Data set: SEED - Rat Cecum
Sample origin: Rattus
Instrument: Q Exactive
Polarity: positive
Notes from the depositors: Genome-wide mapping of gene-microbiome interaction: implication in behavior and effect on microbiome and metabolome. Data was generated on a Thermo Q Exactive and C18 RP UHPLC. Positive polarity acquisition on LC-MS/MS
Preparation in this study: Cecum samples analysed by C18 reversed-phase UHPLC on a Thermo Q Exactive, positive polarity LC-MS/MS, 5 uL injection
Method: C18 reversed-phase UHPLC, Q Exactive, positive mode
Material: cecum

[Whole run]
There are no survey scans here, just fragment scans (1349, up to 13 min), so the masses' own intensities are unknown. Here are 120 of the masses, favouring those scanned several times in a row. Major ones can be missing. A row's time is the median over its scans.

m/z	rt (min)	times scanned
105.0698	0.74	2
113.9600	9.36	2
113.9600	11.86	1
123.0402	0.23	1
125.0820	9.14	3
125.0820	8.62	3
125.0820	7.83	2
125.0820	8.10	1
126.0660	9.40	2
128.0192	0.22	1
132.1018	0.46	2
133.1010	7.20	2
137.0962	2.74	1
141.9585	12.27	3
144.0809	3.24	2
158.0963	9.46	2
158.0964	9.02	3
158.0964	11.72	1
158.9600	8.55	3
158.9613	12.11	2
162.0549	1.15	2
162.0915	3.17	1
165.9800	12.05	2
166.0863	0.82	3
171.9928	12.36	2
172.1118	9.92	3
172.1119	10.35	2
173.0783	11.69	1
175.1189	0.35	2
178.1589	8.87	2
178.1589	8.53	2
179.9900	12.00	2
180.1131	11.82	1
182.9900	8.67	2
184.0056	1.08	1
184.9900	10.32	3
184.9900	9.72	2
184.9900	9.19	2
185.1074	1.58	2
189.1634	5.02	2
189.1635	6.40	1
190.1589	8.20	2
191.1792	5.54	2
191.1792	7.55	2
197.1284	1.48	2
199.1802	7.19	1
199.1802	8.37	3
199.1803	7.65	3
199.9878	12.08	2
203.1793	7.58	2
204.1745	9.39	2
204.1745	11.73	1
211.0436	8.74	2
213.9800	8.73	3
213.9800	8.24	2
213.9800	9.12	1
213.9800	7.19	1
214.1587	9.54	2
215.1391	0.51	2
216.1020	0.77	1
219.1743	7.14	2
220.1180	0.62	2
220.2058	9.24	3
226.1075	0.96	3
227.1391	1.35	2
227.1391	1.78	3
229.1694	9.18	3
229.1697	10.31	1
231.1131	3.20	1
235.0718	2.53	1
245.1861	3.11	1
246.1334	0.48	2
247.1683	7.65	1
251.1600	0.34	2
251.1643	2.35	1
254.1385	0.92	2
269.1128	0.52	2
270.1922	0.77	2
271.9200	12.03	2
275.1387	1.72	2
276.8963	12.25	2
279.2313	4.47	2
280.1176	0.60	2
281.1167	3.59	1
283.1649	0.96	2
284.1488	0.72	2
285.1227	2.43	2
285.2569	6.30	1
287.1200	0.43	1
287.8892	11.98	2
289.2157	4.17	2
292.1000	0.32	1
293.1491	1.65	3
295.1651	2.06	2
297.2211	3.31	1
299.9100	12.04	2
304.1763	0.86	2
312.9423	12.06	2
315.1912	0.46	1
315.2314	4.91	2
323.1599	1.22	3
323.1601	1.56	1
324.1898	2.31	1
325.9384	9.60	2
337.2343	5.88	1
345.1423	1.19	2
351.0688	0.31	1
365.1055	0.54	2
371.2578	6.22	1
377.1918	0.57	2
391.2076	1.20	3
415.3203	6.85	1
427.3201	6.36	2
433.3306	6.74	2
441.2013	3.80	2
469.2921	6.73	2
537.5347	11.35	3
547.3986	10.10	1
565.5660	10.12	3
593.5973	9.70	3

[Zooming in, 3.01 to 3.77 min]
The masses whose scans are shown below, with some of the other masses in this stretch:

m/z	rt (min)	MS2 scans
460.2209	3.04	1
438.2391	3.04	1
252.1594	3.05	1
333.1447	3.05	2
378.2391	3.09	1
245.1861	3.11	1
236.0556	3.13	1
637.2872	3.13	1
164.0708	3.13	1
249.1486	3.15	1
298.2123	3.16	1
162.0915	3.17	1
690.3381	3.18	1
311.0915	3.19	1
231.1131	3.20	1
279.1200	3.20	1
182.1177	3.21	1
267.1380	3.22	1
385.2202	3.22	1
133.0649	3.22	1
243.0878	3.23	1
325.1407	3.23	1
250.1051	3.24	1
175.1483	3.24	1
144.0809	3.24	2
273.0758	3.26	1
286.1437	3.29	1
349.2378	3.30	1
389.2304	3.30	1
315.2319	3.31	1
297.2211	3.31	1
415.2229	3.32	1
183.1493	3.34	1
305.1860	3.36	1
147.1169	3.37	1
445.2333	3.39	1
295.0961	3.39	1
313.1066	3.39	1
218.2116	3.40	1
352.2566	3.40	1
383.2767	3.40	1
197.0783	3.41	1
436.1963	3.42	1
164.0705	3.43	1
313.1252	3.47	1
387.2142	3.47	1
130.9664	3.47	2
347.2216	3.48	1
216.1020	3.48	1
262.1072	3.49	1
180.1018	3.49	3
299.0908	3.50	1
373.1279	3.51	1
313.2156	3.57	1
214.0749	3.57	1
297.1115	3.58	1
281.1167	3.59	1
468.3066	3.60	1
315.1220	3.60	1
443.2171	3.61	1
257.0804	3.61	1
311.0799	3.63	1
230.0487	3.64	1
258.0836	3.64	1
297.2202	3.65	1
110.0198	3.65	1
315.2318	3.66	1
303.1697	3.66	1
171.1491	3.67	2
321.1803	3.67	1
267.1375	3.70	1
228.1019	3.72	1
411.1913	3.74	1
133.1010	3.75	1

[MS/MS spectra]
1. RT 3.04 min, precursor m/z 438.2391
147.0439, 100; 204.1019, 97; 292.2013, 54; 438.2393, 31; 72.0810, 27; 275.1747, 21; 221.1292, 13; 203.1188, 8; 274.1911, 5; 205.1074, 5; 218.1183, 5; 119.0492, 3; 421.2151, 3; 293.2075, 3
Formula C25H31N3O4, ion [M+H]+. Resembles Dicoumaroyl Spermidine (O=C(C=Cc1ccc(O)cc1)NCCCCNCCCNC(=O)C=Cc1ccc(O)cc1) but not peak for peak; possibly an isomer.
Fragment ions:
  438.2393: C25H32N3O4+ (precursor)
  292.2013: C16H26N3O2+
  275.1747: C16H23N2O2+
  274.1911: C16H24N3O+
  221.1292: C12H17N2O2+
  204.1019: C12H14NO2+
  147.0439: C9H7O2+
  119.0492: C8H7O+
  72.0810: C4H10N+

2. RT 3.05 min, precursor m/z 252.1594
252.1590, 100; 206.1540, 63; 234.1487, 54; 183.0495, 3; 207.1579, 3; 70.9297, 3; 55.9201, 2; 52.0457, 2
Likely formula C14H21NO3 ([M+H]+, ion C14H22NO3+). (p = 0.93).
Fragment ions:
  252.1590: C14H22NO3+ (precursor)
  234.1487: C14H20NO2+ (loss of H2O)
  206.1540: C13H20NO+ (loss of CH2O2)
Chance of each structure for C14H21NO3 [M+H]+:
  CC(C)CC(NCCc1ccc(O)cc1)C(=O)O 0.10
  8-(5-hydroxy-6-methyl-2-pyridinyl)octanoic acid, Cc1nc(CCCCCCCC(=O)O)ccc1O 0.06
  2-[(2-hydroxy-2-phenylethyl)amino]-4-methylpentanoic acid, CC(C)CC(NCC(O)c1ccccc1)C(=O)O 0.05
  not listed 0.79

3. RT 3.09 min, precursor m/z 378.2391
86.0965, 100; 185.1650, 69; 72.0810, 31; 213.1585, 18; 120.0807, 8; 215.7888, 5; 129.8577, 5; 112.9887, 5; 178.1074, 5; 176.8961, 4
Likely formula C20H31N3O4 ([M+H]+, ion C20H32N3O4+). (p = 0.98).
Fragment ions:
  185.1650: C10H21N2O+
  178.1074: C7H16NO4+
  120.0807: C8H10N+
  86.0965: C5H12N+
  72.0810: C4H10N+
Chance of each structure for C20H31N3O4 [M+H]+:
  Ile-Val-Phe, CCC(C)C(N)C(=O)NC(C(=O)NC(Cc1ccccc1)C(=O)O)C(C)C 0.44
  Leu-Val-Phe, CC(C)CC(N)C(=O)NC(C(=O)NC(Cc1ccccc1)C(=O)O)C(C)C 0.04
  Val-Ile-Phe, CCC(C)C(NC(=O)C(N)C(C)C)C(=O)NC(Cc1ccccc1)C(=O)O 0.03
  not listed 0.49

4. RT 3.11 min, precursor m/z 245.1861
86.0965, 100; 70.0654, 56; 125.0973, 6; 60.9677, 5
Likely formula C12H24N2O3 ([M+H]+, ion C12H25N2O3+). (p = 0.81). Class: Carboxylic acids and derivatives.
Fragment ions:
  86.0965: C5H12N+
  70.0654: C4H8N+

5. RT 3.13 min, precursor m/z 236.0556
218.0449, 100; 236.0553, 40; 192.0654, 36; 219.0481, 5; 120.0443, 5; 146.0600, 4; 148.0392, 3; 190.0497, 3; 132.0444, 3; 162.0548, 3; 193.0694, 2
Likely formula C11H9NO5 ([M+H]+, ion C11H10NO5+). (p = 0.86).
Fragment ions:
  236.0553: C11H10NO5+ (precursor)
  218.0449: C11H8NO4+ (loss of H2O)
  192.0654: C10H10NO3+ (loss of CO2)
  146.0600: C9H8NO+ (loss of C2H2O4)
  120.0443: C7H6NO+

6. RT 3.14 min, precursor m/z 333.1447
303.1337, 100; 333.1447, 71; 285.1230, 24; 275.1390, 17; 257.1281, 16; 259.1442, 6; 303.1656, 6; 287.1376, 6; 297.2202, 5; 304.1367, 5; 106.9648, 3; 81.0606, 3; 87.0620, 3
Losses from the precursor: CH2O to 303.1337. Ranked ion formulas (unconfirmed): C17H21N2O5+ 0.85. Top candidate: [M+H]+ of C17H20N2O5. If C17H21N2O5+: assigned product ions: 303.1337 C16H19N2O4+, 287.1376 C16H19N2O3+, 285.1230 C16H17N2O3+, 275.1390 C15H19N2O3+, 259.1442 C15H19N2O2+, 257.1281 C15H17N2O2+.

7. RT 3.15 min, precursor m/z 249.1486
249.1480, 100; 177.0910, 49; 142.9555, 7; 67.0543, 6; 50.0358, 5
Ion formula C15H21O3+; adduct and structure open. (p = 0.98).
Fragment ions:
  249.1480: C15H21O3+ (precursor)
  177.0910: C11H13O2+ (loss of C4H8O)
  67.0543: C5H7+
Chance of each structure for C15H20O3 [M+H]+:
  CC(=O)c1cc(C(C)(C)C2CCC2O)ccc1O 0.13
  not listed 0.87

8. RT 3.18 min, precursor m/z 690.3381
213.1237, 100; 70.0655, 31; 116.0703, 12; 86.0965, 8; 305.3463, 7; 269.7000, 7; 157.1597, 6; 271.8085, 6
Ion formula C30H52N5O11S+; adduct and structure open. (p = 0.91).
Fragment ions:
  213.1237: C10H17N2O3+
  116.0703: C5H10NO2+
  86.0965: C5H12N+
  70.0655: C4H8N+

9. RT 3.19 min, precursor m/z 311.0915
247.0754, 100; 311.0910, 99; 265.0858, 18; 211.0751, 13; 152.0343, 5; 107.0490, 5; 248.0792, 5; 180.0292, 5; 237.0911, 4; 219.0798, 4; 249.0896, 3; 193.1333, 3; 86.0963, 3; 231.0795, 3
Likely formula C18H14O5 ([M+H]+, ion C18H15O5+). (p = 0.95).
Fragment ions:
  311.0910: C18H15O5+ (precursor)
  265.0858: C17H13O3+ (loss of CH2O2)
  247.0754: C17H11O2+ (loss of CH2O2 + H2O)
  211.0751: C14H11O2+
  107.0490: C7H7O+

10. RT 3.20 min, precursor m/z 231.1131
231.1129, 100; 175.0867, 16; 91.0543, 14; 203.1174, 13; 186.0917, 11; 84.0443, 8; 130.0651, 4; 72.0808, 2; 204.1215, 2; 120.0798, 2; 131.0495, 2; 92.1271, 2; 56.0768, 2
Losses from the precursor: CO to 203.1174, CH3NO to 186.0917. Ranked ion formulas (unconfirmed): C13H15N2O2+ 0.79. Top candidate: [M+H]+ of C13H14N2O2. If C13H15N2O2+: fragment formulas: 203.1174 C12H15N2O+, 186.0917 C12H12NO+, 175.0867 C10H11N2O+, 131.0495 C9H7O+, 130.0651 C9H8N+, 120.0798 C8H10N+, 91.0543 C7H7+, 84.0443 C4H6NO+, 72.0808 C4H10N+.

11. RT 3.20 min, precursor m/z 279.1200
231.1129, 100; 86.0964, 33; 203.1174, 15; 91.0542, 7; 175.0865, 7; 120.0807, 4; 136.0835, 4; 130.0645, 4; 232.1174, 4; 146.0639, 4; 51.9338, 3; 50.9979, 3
By mass alone: 91.0542 C7H7+, 86.0964 C5H12N+. Commonly read as 86.0964 (leucine or isoleucine immonium), though other structures fit.

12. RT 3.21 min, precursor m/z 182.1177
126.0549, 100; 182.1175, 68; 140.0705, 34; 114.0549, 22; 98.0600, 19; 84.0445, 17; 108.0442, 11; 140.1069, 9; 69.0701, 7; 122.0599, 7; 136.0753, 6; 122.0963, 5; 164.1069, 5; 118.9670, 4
Ion formula C10H16NO2+; adduct and structure open. (p = 1.00).
Fragment ions:
  182.1175: C10H16NO2+ (precursor)
  164.1069: C10H14NO+ (loss of H2O)
  140.1069: C8H14NO+ (loss of C2H2O)
  140.0705: C7H10NO2+ (loss of C3H6)
  136.0753: C8H10NO+ (loss of C2H6O)
  126.0549: C6H8NO2+ (loss of C4H8)
  122.0963: C8H12N+ (loss of C2H4O2)
  122.0599: C7H8NO+ (loss of C3H8O)
  114.0549: C5H8NO2+ (loss of C5H8)
  108.0442: C6H6NO+ (loss of C4H10O)
  98.0600: C5H8NO+ (loss of C5H8O)
  84.0445: C4H6NO+ (loss of C6H10O)
  69.0701: C5H9+

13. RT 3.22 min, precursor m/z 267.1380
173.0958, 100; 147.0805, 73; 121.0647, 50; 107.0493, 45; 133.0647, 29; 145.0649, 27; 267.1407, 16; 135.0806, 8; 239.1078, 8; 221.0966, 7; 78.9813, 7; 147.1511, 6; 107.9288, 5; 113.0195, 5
Ion formula C18H19O2+; adduct and structure open. (p = 1.00).
Fragment ions:
  267.1407: C18H19O2+ (precursor)
  221.0966: C16H13O+ (loss of C2H6O)
  173.0958: C12H13O+ (loss of C6H6O)
  147.0805: C10H11O+
  145.0649: C10H9O+
  135.0806: C9H11O+
  133.0647: C9H9O+
  121.0647: C8H9O+
  107.0493: C7H7O+

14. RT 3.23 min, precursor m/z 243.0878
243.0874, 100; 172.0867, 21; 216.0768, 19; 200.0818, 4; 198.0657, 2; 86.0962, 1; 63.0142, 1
Best structure, with high confidence: lumichrome, Cc1cc2nc3[nH]c(=O)[nH]c(=O)c3nc2cc1C (C12H10N4O2, [M+H]+). (p = 0.95). Class: Pteridines and derivatives.
Fragment ions:
  243.0874: C12H11N4O2+ (precursor)
  216.0768: C11H10N3O2+ (loss of HCN)
  200.0818: C11H10N3O+ (loss of HNCO)
  198.0657: C11H8N3O+ (loss of CH3NO)
  172.0867: C10H10N3+ (loss of C2HNO2)
Chance of each structure for C12H10N4O2 [M+H]+:
  lumichrome, Cc1cc2nc3[nH]c(=O)[nH]c(=O)c3nc2cc1C 0.95
  not listed 0.05

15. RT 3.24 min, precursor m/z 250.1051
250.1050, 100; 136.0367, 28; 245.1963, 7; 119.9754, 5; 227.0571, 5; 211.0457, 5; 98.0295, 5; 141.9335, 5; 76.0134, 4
Best ion formula, uncertain: C11H17NNaO4+. This ion alone may not settle the call.

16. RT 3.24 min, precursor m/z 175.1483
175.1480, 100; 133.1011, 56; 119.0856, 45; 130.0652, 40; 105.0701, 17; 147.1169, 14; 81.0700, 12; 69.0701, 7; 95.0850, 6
Ion formula C13H19+; adduct and structure open. (p = 0.98).
Fragment ions:
  175.1480: C13H19+ (precursor)
  147.1169: C11H15+ (loss of C2H4)
  133.1011: C10H13+ (loss of C3H6)
  119.0856: C9H11+ (loss of C4H8)
  105.0701: C8H9+ (loss of C5H10)
  95.0850: C7H11+ (loss of C6H8)
  81.0700: C6H9+ (loss of C7H10)
  69.0701: C5H9+

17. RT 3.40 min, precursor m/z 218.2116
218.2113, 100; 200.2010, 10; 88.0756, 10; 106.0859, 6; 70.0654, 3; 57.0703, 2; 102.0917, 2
Tentatively 2-[2-hydroxyethyl(octyl)amino]ethanol, CCCCCCCCN(CCO)CCO (C12H27NO2, [M+H]+). (p = 0.59). Class: Organonitrogen compounds.
Fragment ions:
  218.2113: C12H28NO2+ (precursor)
  200.2010: C12H26NO+ (loss of H2O)
  106.0859: C4H12NO2+
  102.0917: C5H12NO+
  88.0756: C4H10NO+
  70.0654: C4H8N+
  57.0703: C4H9+
Chance of each structure:
  2-[2-hydroxyethyl(octyl)amino]ethanol, CCCCCCCCN(CCO)CCO as [M+H]+ 0.59
  Dodecanoic acid, CCCCCCCCCCCC(=O)O as [M+NH4]+ 0.07
  not listed 0.34

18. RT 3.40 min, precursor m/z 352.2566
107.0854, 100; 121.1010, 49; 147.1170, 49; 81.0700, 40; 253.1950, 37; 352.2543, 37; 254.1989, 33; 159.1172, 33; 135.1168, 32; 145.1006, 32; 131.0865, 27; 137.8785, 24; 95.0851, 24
By mass alone: 147.1170 C11H15+, 145.1006 C11H13+, 135.1168 C10H15+, 121.1010 C9H13+, 107.0854 C8H11+, 95.0851 C7H11+, 81.0700 C6H9+.

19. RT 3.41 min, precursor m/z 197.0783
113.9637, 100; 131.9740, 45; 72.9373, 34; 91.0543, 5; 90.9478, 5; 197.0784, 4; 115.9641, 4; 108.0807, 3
Likely inorganic or metal-containing ion. (p = 0.80)

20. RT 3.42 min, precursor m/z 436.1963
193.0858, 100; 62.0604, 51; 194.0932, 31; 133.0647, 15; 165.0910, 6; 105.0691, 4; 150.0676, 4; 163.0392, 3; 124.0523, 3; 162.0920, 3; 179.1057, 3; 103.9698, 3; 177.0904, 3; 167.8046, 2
Ranked ion formulas (unconfirmed): C22H30NO8+ 0.84. If C22H30NO8+: fragment formulas: 193.0858 C11H13O3+, 165.0910 C10H13O2+, 133.0647 C9H9O+, 105.0691 C8H9+.

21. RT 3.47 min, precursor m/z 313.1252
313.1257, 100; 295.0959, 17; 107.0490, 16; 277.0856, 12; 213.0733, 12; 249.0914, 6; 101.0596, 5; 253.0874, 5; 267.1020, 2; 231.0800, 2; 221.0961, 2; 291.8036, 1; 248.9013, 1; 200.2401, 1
By mass alone: 107.0490 C7H7O+, 101.0596 C5H9O2+.

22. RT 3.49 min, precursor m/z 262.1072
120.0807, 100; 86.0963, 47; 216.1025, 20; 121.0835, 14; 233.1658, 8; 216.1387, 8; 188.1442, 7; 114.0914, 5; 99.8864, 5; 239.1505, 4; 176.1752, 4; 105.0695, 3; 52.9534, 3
Likely formula C14H15NO4 ([M+H]+, ion C14H16NO4+). (p = 0.90). Class: Carboxylic acids and derivatives.
Fragment ions:
  216.1025: C13H14NO2+ (loss of CH2O2)
  120.0807: C8H10N+
  114.0914: C6H12NO+

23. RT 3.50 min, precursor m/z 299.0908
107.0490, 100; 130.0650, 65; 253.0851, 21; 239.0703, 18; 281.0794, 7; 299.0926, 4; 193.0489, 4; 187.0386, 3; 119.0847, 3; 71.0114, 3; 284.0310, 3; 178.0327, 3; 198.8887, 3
Likely formula C17H14O5 ([M+H]+, ion C17H15O5+). (p = 0.87).
Fragment ions:
  299.0926: C17H15O5+ (precursor)
  253.0851: C16H13O3+ (loss of CH2O2)
  239.0703: C15H11O3+ (loss of C2H4O2)
  107.0490: C7H7O+
Chance of each structure for C17H14O5 [M+H]+:
  O=C1C=C(c2ccc(O)cc2O)C(Cc2ccc(O)cc2)O1 0.50
  Eutypoid D, O=C1OCC(Cc2ccc(O)cc2)=C1c1cc(O)cc(O)c1 0.04
  O=C(O)C=C1c2ccc(O)cc2OC1Cc1ccc(O)cc1 0.04
  not listed 0.42

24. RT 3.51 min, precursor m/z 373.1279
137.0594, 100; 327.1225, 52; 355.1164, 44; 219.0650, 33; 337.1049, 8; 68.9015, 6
Ion formula C20H21O7+; adduct and structure open. (p = 1.00).
Fragment ions:
  355.1164: C20H19O6+ (loss of H2O)
  327.1225: C19H19O5+ (loss of CH2O2)
  219.0650: C12H11O4+
  137.0594: C8H9O2+

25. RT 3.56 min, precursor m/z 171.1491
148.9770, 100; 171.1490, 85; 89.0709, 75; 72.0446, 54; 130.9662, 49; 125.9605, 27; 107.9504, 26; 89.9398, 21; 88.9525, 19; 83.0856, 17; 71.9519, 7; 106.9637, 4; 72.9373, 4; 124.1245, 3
Best ion formula, uncertain: C9H19N2O+.

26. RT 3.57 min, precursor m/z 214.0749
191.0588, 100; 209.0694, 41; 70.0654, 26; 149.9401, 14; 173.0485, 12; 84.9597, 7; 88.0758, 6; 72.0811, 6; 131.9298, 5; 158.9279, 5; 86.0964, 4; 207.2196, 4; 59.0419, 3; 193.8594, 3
By mass alone: 88.0758 C4H10NO+, 72.0811 C4H10N+, 70.0654 C4H8N+. Commonly read as 70.0654 (proline immonium), though other structures fit.

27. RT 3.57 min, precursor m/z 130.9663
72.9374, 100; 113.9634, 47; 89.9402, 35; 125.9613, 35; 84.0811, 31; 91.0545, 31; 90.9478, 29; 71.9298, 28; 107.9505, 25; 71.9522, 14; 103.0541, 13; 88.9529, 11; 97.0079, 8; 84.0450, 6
Likely inorganic or metal-containing ion. (p = 0.80)

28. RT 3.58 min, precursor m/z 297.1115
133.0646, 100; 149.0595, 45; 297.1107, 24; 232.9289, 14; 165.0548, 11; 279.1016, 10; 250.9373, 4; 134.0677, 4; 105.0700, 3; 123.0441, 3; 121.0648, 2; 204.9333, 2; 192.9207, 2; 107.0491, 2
Ion formula C18H17O4+; adduct and structure open. (p = 1.00).
Fragment ions:
  297.1107: C18H17O4+ (precursor)
  279.1016: C18H15O3+ (loss of H2O)
  165.0548: C9H9O3+
  149.0595: C9H9O2+
  133.0646: C9H9O+
Chance of each structure for C18H18O5 [M+H-H2O]+:
  4-Hydroxyenterolactone, O=C1OCC(Cc2cccc(O)c2)C1Cc1ccc(O)c(O)c1 0.24
  5-Hydroxyenterolactone, O=C1OCC(Cc2cccc(O)c2)C1Cc1cc(O)cc(O)c1 0.20
  6-Hydroxyenterolactone, O=C1OCC(Cc2cccc(O)c2)C1Cc1cc(O)ccc1O 0.09
  2-Hydroxyenterolactone, O=C1OCC(Cc2cccc(O)c2)C1Cc1cccc(O)c1O 0.04
  not listed 0.43

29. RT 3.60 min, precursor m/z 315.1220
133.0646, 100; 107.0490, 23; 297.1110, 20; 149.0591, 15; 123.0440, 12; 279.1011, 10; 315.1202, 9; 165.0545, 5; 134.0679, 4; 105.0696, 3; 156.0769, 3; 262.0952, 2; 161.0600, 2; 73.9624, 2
Likely formula C18H18O5 ([M+H]+, ion C18H19O5+). (p = 0.98). Class: Furanoid lignans.
Fragment ions:
  315.1202: C18H19O5+ (precursor)
  297.1110: C18H17O4+ (loss of H2O)
  279.1011: C18H15O3+ (loss of 2 H2O)
  165.0545: C9H9O3+
  149.0591: C9H9O2+
  133.0646: C9H9O+
  123.0440: C7H7O2+
  107.0490: C7H7O+
Chance of each structure for C18H18O5 [M+H]+:
  5-Hydroxyenterolactone, O=C1OCC(Cc2cccc(O)c2)C1Cc1cc(O)cc(O)c1 0.26
  4'-Hydroxyenterolactone, O=C1OCC(Cc2ccc(O)c(O)c2)C1Cc1cccc(O)c1 0.10
  4-Hydroxyenterolactone, O=C1OCC(Cc2cccc(O)c2)C1Cc1ccc(O)c(O)c1 0.08
  6'-Hydroxyenterolactone, O=C1OCC(Cc2cc(O)ccc2O)C1Cc1cccc(O)c1 0.04
  6-Hydroxyenterolactone, O=C1OCC(Cc2cccc(O)c2)C1Cc1cc(O)ccc1O 0.04
  not listed 0.48

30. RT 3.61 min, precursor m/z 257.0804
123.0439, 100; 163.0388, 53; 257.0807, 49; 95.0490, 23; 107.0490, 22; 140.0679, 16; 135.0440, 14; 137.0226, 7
[M+H]+, C15H12O4, O=C1c2ccc(O)cc2OCC1c1ccc(O)cc1, Dihydrodaidzein [level 2]. (Isoflavonoids).
Fragment ions:
  257.0807: C15H13O4+ (precursor)
  163.0388: C9H7O3+ (*C1COc2cc(O)ccc2C1=O)
  137.0226: C7H5O3+
  135.0440: C8H7O2+
  123.0439: C7H7O2+
  107.0490: C7H7O+
  95.0490: C6H7O+ (*c1ccc(O)cc1)

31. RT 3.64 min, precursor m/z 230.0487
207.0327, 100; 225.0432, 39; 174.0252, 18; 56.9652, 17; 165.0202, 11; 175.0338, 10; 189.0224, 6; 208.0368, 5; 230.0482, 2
Likely siloxane background ion. (p = 0.95)

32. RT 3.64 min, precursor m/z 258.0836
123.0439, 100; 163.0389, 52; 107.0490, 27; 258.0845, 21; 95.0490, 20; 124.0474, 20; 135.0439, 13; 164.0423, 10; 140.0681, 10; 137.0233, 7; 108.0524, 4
Likely Dihydrodaidzein, O=C1c2ccc(O)cc2OCC1c1ccc(O)cc1 (C15H12O4, [M+H]+). (p = 0.78) Class: Isoflavonoids. The selected precursor is its M+1 isotope peak.

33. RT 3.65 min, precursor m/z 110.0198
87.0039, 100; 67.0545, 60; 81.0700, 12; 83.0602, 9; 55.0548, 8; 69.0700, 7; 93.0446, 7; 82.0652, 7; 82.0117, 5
Likely inorganic or metal-containing ion. This scan alone may not settle the call. (p = 0.90)

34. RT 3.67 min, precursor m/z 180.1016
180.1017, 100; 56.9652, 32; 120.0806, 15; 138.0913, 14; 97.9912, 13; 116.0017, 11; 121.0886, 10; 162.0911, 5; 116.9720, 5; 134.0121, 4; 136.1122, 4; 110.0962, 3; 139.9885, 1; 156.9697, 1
Ion formula C10H14NO2+; adduct and structure open.

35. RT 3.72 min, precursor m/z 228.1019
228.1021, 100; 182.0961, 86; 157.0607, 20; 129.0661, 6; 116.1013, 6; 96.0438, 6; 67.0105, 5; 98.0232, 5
Likely formula C14H13NO2 ([M+H]+, ion C14H14NO2+). (p = 0.84).
Fragment ions:
  228.1021: C14H14NO2+ (precursor)
  182.0961: C13H12N+ (loss of CH2O2)
  98.0232: C4H4NO2+
  96.0438: C5H6NO+

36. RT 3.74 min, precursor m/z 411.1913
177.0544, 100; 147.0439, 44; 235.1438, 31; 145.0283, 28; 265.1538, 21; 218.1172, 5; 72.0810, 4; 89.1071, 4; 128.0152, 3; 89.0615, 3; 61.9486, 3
Likely COc1cc(C=CC(=O)NCCCCNC(=O)C=Cc2ccc(O)cc2)ccc1O (C23H26N2O5, [M+H]+). (p = 0.72). Class: Cinnamic acids and derivatives.
Fragment ions:
  265.1538: C14H21N2O3+
  235.1438: C13H19N2O2+ (*NCCCCNC(=O)C=Cc1ccc(O)cc1)
  218.1172: C13H16NO2+ (*CCCCNC(=O)C=Cc1ccc(O)cc1)
  177.0544: C10H9O3+ feruloyl acylium
  147.0439: C9H7O2+ coumaroyl acylium
  145.0283: C9H5O2+
Chance of each structure for C23H26N2O5 [M+H]+:
  COc1cc(C=CC(=O)NCCCCNC(=O)C=Cc2ccc(O)cc2)ccc1O 0.72
  Coumaroyl feruloylputrescine, COc1cc(C=CC(=O)N(CCCCN)C(=O)C=Cc2ccc(O)cc2)ccc1O 0.04
  not listed 0.24

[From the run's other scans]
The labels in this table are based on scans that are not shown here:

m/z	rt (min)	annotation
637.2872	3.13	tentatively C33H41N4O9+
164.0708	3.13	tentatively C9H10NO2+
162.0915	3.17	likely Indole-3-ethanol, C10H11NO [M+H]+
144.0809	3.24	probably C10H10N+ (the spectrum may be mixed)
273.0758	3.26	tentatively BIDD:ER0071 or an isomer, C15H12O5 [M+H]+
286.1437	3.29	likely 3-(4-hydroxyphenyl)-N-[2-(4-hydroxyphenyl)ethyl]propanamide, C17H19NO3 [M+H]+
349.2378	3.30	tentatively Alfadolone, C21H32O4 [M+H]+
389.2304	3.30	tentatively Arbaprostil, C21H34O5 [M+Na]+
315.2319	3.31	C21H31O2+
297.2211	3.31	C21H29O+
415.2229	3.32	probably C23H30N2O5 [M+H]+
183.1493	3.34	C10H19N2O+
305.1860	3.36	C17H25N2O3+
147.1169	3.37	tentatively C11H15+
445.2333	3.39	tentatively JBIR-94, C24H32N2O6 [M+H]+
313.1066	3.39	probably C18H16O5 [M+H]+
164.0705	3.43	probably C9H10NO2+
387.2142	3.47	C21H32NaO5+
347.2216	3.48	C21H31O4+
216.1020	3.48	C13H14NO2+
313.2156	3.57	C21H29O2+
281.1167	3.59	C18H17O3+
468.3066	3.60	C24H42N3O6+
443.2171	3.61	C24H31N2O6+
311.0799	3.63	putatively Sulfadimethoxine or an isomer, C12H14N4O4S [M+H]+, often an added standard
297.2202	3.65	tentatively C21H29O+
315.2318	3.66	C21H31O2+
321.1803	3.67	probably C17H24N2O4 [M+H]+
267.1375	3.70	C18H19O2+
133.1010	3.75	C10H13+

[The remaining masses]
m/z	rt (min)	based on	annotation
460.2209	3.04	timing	probably [M+Na]+ of the molecule that gives 438.2391 (tentatively Dicoumaroyl Spermidine or an isomer)
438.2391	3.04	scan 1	tentatively Dicoumaroyl Spermidine or an isomer, C25H31N3O4 [M+H]+
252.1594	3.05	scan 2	probably C14H21NO3 [M+H]+
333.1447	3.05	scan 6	unlabelled
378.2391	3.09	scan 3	probably C20H31N3O4 [M+H]+
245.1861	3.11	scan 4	probably C12H24N2O3 [M+H]+
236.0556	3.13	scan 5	probably C11H9NO5 [M+H]+
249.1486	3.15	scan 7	C15H21O3+
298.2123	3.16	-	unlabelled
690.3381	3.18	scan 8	C30H52N5O11S+
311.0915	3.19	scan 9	probably C18H14O5 [M+H]+
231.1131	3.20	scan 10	unlabelled
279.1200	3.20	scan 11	unlabelled
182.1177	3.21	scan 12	C10H16NO2+
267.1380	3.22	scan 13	C18H19O2+
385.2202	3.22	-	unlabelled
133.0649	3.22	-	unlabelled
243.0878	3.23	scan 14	lumichrome, C12H10N4O2 [M+H]+
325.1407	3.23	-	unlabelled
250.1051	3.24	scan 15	tentatively C11H17NNaO4+
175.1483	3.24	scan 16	C13H19+
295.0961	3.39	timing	probably [M+H-H2O]+ of the molecule that gives 313.1066 (C18H16O5)
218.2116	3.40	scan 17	tentatively 2-[2-hydroxyethyl(octyl)amino]ethanol, C12H27NO2 [M+H]+, usually a lab contaminant
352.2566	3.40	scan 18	unlabelled
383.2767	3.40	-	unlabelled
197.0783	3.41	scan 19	probably an inorganic or metal-containing ion
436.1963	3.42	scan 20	unlabelled
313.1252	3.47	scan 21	unlabelled
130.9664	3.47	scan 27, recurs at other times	probably an inorganic or metal-containing ion (perhaps background, or a peak's tail)
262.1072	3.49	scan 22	probably C14H15NO4 [M+H]+
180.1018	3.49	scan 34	probably C10H14NO2+
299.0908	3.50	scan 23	probably C17H14O5 [M+H]+
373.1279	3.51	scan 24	C20H21O7+
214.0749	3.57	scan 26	unlabelled
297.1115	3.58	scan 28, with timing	probably [M+H-H2O]+ of the molecule that gives 315.1220 (C18H18O5)
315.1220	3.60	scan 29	probably C18H18O5 [M+H]+
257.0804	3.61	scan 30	putatively Dihydrodaidzein, C15H12O4 [M+H]+
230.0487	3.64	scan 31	probably a siloxane background ion
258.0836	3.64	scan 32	perhaps an isotope peak of C15H13O4+
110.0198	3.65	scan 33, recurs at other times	probably an inorganic or metal-containing ion (perhaps background, or a peak's tail)
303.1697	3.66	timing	probably [M+H-H2O]+ of the molecule that gives 321.1803 (C17H24N2O4)
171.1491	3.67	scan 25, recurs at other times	tentatively C9H19N2O+ (perhaps background, or a peak's tail)
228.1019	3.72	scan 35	probably C14H13NO2 [M+H]+
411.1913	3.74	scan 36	likely COc1cc(C=CC(=O)NCCCCNC(=O)C=Cc2ccc(O)cc2)ccc1O, C23H26N2O5 [M+H]+

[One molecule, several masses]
- At 3.04 min, 2 masses probably come from one molecule, tentatively Dicoumaroyl Spermidine or an isomer (C25H31N3O4): 438.2391 [M+H]+ and 460.2209 [M+Na]+.
- At 3.39 min, 2 masses probably come from one molecule, C18H16O5: 313.1066 [M+H]+ and 295.0961 [M+H-H2O]+.
- At 3.60 min, 2 masses probably come from one molecule, C18H18O5: 315.1220 [M+H]+ and 297.1115 [M+H-H2O]+.
- At 3.67 min, 2 masses probably come from one molecule, C17H24N2O4: 321.1803 [M+H]+ and 303.1697 [M+H-H2O]+.